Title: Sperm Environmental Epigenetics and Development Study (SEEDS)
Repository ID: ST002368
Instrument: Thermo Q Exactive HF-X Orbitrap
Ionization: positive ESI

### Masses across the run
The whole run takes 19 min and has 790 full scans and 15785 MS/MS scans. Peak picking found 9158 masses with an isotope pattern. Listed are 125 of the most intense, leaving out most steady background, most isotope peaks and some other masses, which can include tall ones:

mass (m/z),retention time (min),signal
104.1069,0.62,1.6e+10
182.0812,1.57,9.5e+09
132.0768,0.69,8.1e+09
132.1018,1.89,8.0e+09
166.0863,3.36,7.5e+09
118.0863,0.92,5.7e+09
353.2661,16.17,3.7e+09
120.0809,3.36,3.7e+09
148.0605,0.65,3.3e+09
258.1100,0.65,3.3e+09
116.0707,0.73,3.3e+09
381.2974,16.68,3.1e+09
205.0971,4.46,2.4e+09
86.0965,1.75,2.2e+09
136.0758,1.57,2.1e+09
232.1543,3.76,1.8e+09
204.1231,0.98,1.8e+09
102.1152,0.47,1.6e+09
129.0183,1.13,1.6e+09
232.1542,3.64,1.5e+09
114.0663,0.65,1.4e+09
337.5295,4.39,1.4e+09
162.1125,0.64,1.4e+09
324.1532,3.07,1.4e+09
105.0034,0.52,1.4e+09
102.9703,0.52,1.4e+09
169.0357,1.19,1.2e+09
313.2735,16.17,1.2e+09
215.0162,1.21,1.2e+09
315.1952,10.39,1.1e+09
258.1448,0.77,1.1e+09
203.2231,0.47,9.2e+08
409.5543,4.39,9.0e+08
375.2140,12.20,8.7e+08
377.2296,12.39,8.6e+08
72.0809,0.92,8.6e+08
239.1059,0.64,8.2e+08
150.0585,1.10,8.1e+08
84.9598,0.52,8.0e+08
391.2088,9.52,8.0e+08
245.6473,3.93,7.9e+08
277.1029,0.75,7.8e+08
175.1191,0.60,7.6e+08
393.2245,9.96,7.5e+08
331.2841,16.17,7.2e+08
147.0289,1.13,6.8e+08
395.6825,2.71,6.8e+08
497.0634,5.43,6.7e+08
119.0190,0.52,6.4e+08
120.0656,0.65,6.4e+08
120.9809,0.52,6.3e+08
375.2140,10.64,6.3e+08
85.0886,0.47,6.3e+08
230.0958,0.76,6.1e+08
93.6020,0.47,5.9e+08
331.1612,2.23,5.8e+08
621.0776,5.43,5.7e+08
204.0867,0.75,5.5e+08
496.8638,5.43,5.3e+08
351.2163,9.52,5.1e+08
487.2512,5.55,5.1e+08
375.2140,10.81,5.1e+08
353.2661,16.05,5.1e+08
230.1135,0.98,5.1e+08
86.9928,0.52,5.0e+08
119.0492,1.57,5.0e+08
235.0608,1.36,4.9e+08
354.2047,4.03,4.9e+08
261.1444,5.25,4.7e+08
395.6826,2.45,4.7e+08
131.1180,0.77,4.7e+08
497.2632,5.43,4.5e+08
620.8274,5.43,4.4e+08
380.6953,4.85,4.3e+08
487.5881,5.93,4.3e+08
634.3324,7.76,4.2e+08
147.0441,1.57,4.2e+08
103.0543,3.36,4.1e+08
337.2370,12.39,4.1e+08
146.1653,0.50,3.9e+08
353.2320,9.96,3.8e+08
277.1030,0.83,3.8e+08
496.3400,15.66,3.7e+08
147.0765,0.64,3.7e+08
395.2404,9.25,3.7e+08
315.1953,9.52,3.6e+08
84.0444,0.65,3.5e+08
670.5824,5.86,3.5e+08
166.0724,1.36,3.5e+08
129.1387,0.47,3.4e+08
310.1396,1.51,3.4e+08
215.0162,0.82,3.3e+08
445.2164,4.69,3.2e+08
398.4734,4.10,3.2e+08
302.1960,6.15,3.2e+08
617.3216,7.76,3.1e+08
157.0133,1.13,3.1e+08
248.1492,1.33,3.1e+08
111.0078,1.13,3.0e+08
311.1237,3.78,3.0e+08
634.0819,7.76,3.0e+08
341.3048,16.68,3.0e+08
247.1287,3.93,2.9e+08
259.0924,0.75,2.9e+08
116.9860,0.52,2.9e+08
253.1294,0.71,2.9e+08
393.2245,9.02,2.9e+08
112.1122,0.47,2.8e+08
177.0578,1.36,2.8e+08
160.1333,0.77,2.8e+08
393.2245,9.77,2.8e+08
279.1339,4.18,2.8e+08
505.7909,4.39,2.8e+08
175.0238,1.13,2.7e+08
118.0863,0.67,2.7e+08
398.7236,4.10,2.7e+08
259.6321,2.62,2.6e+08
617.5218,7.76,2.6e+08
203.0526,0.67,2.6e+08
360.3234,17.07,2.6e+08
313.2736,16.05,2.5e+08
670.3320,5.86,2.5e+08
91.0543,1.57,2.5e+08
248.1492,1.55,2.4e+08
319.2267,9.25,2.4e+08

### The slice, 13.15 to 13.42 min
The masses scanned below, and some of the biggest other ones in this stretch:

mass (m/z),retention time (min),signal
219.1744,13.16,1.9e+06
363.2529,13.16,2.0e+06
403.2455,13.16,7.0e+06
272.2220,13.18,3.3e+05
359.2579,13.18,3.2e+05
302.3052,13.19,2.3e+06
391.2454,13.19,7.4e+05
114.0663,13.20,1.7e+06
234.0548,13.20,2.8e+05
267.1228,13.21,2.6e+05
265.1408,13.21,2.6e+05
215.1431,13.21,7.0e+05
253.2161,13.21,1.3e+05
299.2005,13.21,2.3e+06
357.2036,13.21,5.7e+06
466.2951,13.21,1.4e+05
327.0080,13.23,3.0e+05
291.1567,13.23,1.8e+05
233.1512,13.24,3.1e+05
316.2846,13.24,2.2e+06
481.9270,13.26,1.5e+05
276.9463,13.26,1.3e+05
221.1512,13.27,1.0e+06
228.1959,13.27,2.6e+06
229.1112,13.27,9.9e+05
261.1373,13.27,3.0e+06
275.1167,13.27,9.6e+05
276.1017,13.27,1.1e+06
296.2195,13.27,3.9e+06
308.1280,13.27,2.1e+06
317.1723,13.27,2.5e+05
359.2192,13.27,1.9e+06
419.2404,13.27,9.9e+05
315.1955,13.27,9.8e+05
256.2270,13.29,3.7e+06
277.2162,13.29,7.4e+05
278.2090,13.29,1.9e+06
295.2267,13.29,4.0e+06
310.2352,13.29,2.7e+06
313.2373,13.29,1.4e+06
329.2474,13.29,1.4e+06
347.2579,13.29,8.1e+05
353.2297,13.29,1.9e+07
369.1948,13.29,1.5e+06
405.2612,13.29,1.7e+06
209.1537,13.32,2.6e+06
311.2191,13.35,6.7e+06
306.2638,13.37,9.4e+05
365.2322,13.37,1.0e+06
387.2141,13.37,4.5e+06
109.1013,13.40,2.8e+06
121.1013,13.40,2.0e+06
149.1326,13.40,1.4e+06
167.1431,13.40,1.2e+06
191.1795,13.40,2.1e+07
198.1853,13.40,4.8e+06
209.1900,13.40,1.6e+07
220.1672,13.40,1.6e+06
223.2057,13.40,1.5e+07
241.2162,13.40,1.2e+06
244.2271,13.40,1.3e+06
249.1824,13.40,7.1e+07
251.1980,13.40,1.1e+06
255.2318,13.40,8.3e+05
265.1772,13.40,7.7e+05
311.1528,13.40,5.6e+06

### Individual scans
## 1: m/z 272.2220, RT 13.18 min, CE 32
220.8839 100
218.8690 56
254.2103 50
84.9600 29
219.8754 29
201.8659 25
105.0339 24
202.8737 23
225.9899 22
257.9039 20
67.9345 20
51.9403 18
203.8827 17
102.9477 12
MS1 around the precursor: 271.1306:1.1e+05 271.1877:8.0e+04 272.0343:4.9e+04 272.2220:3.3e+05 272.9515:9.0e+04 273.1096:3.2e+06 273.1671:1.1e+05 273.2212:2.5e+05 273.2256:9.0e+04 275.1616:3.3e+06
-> The ion is C15H30NO3+. This scan alone may not settle the call. Much of the strong signal is not assigned to this ion.

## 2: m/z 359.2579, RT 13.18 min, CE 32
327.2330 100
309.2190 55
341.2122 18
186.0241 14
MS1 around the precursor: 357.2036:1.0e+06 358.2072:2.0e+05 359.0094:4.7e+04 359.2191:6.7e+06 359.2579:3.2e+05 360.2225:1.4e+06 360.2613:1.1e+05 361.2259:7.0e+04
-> The ion is C23H35O3+. This scan alone may not settle the call. The spectrum may be mixed.
Peak assignments: 327.2330 C22H31O2+ (loss of CH4O)
Candidates for C23H34O3 [M+H]+, with the chance of each: Dasyscyphin B, COCc1cc(O)c2c(c1O)C1(C)CCC3C(C)(C)CCCC3(C)C1C2 (0.11); something else (0.89)

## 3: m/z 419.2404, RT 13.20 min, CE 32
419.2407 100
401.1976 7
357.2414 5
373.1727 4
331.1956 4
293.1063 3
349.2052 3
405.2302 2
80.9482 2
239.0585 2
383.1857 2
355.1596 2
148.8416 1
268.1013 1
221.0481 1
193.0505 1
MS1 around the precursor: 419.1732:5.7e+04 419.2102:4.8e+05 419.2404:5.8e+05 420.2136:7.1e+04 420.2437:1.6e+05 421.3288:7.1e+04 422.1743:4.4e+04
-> Tentative composition C22H36NaO6+. This ion alone may not settle the call.

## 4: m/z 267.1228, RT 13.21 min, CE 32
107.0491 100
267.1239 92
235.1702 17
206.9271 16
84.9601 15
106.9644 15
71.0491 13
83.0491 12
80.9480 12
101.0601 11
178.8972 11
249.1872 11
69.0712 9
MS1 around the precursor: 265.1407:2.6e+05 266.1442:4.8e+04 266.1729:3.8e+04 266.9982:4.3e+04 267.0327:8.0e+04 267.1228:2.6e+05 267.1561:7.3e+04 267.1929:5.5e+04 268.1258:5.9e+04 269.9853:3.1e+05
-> Tentative composition C14H19O5+.
Peak assignments: 71.0491 C4H7O+; 83.0491 C5H7O+; 101.0601 C5H9O2+; 107.0491 C7H7O+; 267.1239 precursor
Candidates for C14H18O5 [M+H]+, with the chance of each: Methyl 4,6-O-benzylidene-3-deoxy-a-glucopyranoside, COC1OC2COC(c3ccccc3)OC2CC1O (0.14); 6-[2-(4-hydroxyphenyl)acetyl]oxyhexanoic acid, O=C(O)CCCCCOC(=O)Cc1ccc(O)cc1 (0.05); something else (0.81)

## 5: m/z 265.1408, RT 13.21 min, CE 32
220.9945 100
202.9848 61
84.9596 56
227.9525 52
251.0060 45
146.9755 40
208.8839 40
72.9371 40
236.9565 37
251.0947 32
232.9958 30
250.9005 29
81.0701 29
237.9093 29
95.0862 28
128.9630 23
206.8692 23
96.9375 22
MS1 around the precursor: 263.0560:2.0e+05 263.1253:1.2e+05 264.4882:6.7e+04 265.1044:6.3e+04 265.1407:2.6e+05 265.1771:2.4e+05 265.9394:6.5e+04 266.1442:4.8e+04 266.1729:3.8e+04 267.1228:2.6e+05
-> Low-mass fragments fit 95.0862 C7H11+, 81.0701 C6H9+. Formula: undetermined. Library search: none. The spectrum may be mixed.

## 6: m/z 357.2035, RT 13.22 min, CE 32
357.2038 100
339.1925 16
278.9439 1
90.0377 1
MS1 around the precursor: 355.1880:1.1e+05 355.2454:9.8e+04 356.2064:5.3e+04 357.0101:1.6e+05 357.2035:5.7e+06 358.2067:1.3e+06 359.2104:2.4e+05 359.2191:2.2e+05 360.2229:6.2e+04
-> Tentative composition C20H30NaO4+.
Peak assignments: 339.1925 C20H28NaO3+ (loss of H2O); 357.2038 precursor

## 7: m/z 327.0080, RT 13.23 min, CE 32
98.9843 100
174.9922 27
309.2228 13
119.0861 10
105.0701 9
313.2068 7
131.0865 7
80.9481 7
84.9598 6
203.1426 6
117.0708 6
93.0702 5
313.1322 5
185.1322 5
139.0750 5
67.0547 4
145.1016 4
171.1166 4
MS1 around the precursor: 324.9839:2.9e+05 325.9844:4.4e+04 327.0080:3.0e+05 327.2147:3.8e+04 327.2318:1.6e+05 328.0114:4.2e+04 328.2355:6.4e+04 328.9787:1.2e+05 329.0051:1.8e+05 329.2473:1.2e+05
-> C9H19Cl3O4P+; most likely C9H18Cl3O4P as [M+H]+. No structure assigned. Class: Organic phosphoric acids and derivatives.
Peak assignments: 67.0547 C5H7+; 93.0702 C7H9+; 105.0701 C8H9+; 117.0708 C9H9+; 119.0861 C9H11+

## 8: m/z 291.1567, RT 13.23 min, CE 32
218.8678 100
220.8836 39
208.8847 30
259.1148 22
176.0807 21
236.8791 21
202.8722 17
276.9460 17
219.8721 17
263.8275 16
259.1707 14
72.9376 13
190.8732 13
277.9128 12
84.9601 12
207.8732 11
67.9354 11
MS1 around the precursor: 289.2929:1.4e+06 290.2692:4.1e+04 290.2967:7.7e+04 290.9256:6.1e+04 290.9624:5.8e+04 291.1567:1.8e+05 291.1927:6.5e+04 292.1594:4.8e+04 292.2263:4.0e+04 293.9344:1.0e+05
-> Likely inorganic or metal-containing ion. The spectrum may be mixed.

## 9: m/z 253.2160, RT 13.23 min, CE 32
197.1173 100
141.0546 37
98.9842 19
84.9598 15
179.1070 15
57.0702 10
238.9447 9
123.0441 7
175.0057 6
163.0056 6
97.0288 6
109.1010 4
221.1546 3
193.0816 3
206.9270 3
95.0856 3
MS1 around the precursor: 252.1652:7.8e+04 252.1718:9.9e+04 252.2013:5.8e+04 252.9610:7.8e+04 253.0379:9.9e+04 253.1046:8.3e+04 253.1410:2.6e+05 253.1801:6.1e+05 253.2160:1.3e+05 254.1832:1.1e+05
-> Tentative composition C16H29O2+. The call may need more than this one scan. Much of the strong signal is not assigned to this ion. The spectrum may be mixed.

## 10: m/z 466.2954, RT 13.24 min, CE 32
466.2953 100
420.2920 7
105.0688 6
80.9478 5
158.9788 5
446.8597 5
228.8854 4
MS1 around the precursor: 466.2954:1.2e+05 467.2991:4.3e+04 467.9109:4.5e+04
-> The ion is C29H40NO4+. This scan alone may not settle the call.

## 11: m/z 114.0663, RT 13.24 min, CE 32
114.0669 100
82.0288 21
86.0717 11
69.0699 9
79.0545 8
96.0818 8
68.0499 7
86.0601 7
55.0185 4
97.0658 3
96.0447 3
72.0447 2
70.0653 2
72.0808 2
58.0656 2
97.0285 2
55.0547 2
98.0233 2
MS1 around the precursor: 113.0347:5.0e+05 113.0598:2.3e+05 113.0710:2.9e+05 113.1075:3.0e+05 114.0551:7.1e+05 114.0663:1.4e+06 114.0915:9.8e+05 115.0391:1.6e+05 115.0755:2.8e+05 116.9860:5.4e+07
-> The ion is C4H8N3O+. The spectrum may be mixed.

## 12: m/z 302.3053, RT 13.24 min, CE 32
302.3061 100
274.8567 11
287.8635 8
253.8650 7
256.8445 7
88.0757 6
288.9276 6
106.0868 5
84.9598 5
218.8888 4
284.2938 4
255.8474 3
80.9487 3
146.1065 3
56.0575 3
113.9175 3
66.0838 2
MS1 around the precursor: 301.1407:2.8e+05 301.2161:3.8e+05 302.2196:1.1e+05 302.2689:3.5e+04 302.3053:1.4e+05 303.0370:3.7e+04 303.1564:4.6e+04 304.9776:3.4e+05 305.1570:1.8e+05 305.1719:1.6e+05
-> Tentative composition C18H40NO2+. The spectrum may be mixed.

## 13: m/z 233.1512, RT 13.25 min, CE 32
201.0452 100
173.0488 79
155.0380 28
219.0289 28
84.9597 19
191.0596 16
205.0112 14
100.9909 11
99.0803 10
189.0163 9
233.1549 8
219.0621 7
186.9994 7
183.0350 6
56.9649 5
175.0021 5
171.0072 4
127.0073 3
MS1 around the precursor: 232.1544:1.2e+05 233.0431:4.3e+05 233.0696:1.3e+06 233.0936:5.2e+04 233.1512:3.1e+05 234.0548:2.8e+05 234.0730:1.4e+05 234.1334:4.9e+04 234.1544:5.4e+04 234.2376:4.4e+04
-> The ion is C13H22NaO2+. This ion alone may not settle the call. Much of the strong signal is not assigned to this ion. The spectrum may be mixed.

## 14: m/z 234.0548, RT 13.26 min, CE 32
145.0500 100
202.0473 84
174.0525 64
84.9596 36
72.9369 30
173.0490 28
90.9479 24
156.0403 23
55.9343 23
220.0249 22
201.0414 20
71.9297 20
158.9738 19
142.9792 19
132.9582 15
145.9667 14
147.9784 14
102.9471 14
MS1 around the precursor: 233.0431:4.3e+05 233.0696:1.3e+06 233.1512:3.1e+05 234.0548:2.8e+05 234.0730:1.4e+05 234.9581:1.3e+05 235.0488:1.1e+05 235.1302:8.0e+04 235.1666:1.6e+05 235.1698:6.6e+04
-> Low-mass fragments fit 145.0500 C6H9O4+. Formula: undetermined. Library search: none. The spectrum may be mixed.

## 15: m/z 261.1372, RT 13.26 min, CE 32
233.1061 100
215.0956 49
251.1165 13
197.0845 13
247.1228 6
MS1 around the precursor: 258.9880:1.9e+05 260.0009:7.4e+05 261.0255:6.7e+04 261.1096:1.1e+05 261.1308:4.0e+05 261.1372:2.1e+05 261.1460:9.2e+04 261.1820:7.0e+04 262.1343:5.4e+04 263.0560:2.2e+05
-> Likely metal adduct ion. The spectrum may be mixed.

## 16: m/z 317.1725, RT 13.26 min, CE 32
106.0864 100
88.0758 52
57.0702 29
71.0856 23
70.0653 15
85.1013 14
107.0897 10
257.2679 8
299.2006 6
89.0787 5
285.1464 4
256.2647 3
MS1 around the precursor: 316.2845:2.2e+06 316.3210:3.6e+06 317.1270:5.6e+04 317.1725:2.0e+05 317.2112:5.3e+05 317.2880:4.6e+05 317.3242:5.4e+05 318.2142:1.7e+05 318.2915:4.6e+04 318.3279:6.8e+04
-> Low-mass fragments fit 106.0864 C4H12NO2+, 88.0758 C4H10NO+, 85.1013 C6H13+, 71.0856 C5H11+, 70.0653 C4H8N+, 57.0702 C4H9+. Often a marker: 70.0653 (proline immonium); isomers are possible. Formula: undetermined. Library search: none. The spectrum may be mixed.

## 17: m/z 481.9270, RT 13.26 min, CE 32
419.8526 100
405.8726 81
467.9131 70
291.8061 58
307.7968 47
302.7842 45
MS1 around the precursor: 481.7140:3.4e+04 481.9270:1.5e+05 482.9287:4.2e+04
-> Likely inorganic or metal-containing ion.

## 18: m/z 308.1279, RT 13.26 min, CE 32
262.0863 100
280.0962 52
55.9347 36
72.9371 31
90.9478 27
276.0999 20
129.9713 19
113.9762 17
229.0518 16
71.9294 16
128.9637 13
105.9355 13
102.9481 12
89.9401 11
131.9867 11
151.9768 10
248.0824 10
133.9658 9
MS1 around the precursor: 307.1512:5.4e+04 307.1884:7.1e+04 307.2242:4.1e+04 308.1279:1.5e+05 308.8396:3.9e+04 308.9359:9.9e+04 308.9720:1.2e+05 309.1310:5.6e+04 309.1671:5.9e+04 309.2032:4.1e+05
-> Reads as iron adduct ion (FeC12H28O5+).

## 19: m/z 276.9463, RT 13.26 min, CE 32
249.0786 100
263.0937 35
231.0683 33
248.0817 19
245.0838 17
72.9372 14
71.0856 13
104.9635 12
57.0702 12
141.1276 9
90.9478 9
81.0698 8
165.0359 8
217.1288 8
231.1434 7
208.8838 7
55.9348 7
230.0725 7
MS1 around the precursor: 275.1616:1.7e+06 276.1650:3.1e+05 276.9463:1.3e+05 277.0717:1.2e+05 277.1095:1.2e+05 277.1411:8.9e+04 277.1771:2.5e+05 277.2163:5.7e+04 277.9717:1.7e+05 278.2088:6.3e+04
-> Low-mass fragments fit 71.0856 C5H11+, 57.0702 C4H9+. Formula: undetermined. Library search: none. The spectrum may be mixed.

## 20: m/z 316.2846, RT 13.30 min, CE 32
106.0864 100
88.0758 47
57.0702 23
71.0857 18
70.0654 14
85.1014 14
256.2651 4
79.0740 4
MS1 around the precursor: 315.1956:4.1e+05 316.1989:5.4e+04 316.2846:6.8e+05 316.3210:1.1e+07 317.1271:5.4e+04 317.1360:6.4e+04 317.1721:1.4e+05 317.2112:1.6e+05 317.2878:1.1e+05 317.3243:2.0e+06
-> C18H38NO3+; most likely C18H37NO3 as [M+H]+. No structure assigned. The spectrum may be mixed.
Peak assignments: 57.0702 C4H9+; 70.0654 C4H8N+; 71.0857 C5H11+; 85.1014 C6H13+; 88.0758 C4H10NO+; 106.0864 C4H12NO2+
Candidates for C18H37NO3 [M+H]+, with the chance of each: N,N-bis(2-hydroxyethyl)tetradecanamide, CCCCCCCCCCCCCC(=O)N(CCO)CCO (0.25); something else (0.75)

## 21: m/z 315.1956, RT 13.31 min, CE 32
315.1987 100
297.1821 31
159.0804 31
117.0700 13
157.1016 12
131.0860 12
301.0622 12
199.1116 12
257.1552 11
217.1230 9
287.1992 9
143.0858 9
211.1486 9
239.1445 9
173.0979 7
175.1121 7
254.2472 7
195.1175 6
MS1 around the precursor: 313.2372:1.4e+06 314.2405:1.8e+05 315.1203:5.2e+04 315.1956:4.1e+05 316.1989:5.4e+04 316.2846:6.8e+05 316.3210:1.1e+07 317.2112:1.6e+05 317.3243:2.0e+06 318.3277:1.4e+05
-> Low-mass fragments fit 157.1016 C12H13+, 143.0858 C11H11+, 131.0860 C10H11+, 117.0700 C9H9+. Formula: undetermined. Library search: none.

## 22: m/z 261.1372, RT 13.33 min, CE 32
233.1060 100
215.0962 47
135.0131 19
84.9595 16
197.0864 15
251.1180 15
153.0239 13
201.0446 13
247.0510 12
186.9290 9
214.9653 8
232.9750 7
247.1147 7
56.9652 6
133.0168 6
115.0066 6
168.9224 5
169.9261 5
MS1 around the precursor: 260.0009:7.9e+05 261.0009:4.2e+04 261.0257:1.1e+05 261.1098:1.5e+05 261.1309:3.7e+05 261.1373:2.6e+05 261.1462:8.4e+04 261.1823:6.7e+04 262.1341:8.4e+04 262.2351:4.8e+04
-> Likely metal adduct ion. This scan alone may not settle the call. The spectrum may be mixed.

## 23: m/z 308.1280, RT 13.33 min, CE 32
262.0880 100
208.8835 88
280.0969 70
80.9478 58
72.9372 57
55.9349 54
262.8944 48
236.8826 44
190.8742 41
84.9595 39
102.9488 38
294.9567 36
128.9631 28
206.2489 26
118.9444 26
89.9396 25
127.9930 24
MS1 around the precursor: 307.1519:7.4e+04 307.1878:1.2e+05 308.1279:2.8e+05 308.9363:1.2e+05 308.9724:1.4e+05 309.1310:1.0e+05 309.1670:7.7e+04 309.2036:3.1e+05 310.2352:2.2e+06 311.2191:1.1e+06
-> Reads as iron adduct ion (FeC12H28O5+). This scan alone may not settle the call.

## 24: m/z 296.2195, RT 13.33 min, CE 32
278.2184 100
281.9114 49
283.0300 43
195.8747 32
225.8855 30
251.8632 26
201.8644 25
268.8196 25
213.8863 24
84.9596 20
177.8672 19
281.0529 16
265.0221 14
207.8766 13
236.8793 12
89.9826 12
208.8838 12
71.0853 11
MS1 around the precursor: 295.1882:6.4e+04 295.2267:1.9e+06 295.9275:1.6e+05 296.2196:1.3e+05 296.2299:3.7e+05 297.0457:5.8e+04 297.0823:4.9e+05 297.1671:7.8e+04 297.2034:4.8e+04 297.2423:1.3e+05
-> Likely inorganic or metal-containing ion. This scan alone may not settle the call. The spectrum may be mixed.

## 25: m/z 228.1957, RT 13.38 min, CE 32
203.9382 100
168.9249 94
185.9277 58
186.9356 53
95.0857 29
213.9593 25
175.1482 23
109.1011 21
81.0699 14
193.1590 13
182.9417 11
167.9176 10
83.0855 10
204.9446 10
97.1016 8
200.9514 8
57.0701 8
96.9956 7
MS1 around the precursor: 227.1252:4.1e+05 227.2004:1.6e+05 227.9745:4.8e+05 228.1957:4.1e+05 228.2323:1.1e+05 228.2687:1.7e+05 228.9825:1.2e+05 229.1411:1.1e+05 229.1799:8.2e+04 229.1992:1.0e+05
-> The ion is C13H26NO2+. This scan alone may not settle the call. Much of the strong signal is not assigned to this ion. The spectrum may be mixed.

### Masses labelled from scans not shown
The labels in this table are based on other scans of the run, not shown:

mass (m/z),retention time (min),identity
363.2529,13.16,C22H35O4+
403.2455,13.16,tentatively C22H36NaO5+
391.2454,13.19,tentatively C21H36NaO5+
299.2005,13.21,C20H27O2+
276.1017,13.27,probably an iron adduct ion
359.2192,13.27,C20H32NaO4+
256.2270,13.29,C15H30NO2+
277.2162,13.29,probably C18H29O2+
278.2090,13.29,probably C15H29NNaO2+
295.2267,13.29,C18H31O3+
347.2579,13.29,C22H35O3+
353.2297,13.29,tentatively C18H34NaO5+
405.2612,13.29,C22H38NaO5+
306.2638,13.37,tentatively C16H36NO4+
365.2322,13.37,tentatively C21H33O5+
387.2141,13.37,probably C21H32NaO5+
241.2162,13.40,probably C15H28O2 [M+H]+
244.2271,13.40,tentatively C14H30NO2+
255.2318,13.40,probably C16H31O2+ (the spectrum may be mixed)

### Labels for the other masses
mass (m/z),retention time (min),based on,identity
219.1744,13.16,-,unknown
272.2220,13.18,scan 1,probably C15H30NO3+ (the spectrum may be mixed)
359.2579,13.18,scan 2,probably C23H35O3+ (the spectrum may be mixed)
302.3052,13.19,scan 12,tentatively C18H40NO2+ (the spectrum may be mixed)
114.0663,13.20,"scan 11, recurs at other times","probably C4H8N3O+ (the spectrum may be mixed) (perhaps background, or a peak's tail)"
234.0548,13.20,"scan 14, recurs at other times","unknown (perhaps background, or a peak's tail)"
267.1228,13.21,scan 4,tentatively C14H19O5+
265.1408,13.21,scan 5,unknown
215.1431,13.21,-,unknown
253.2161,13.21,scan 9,tentatively C16H29O2+ (the spectrum may be mixed)
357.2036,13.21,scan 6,tentatively C20H30NaO4+
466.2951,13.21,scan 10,probably C29H40NO4+
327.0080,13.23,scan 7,probably C9H18Cl3O4P [M+H]+
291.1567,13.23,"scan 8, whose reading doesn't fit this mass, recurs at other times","unknown (perhaps background, or a peak's tail)"
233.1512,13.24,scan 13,probably C13H22NaO2+ (the spectrum may be mixed)
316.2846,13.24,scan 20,probably C18H37NO3 [M+H]+ (the spectrum may be mixed)
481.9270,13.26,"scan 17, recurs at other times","probably an inorganic or metal-containing ion (perhaps background, or a peak's tail)"
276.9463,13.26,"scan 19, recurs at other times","unknown (perhaps background, or a peak's tail)"
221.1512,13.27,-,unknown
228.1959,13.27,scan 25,probably C13H26NO2+ (the spectrum may be mixed)
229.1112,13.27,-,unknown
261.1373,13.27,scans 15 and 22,probably a metal adduct ion
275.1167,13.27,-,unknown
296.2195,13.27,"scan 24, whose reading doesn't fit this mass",unknown
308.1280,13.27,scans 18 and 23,probably an iron adduct ion
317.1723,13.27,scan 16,unknown
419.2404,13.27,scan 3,tentatively C22H36NaO6+
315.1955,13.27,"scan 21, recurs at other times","unknown (perhaps background, or a peak's tail)"
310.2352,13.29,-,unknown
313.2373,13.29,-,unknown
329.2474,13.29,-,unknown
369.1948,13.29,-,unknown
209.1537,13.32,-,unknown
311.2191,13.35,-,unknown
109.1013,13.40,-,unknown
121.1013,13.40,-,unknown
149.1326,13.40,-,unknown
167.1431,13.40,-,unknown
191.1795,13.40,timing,probably [M+H-2H2O]+ of the molecule that gives 244.2271 (tentatively C14H26O2)
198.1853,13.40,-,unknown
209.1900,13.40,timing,probably [M+H-H2O]+ of the molecule that gives 244.2271 (tentatively C14H26O2)
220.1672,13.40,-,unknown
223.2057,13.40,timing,probably [M+H-H2O]+ of the molecule that gives 241.2162 (C15H28O2)
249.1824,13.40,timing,probably [M+Na]+ of the molecule that gives 244.2271 (tentatively C14H26O2)
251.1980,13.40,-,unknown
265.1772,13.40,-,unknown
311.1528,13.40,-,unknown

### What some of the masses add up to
- At 13.40 min, 2 masses probably come from one molecule, C15H28O2: 241.2162 [M+H]+ and 223.2057 [M+H-H2O]+.
- At 13.40 min, 4 masses probably come from one molecule, C14H26O2: 244.2271 [M+NH4]+, 249.1824 [M+Na]+, 209.1900 [M+H-H2O]+ and 191.1795 [M+H-2H2O]+.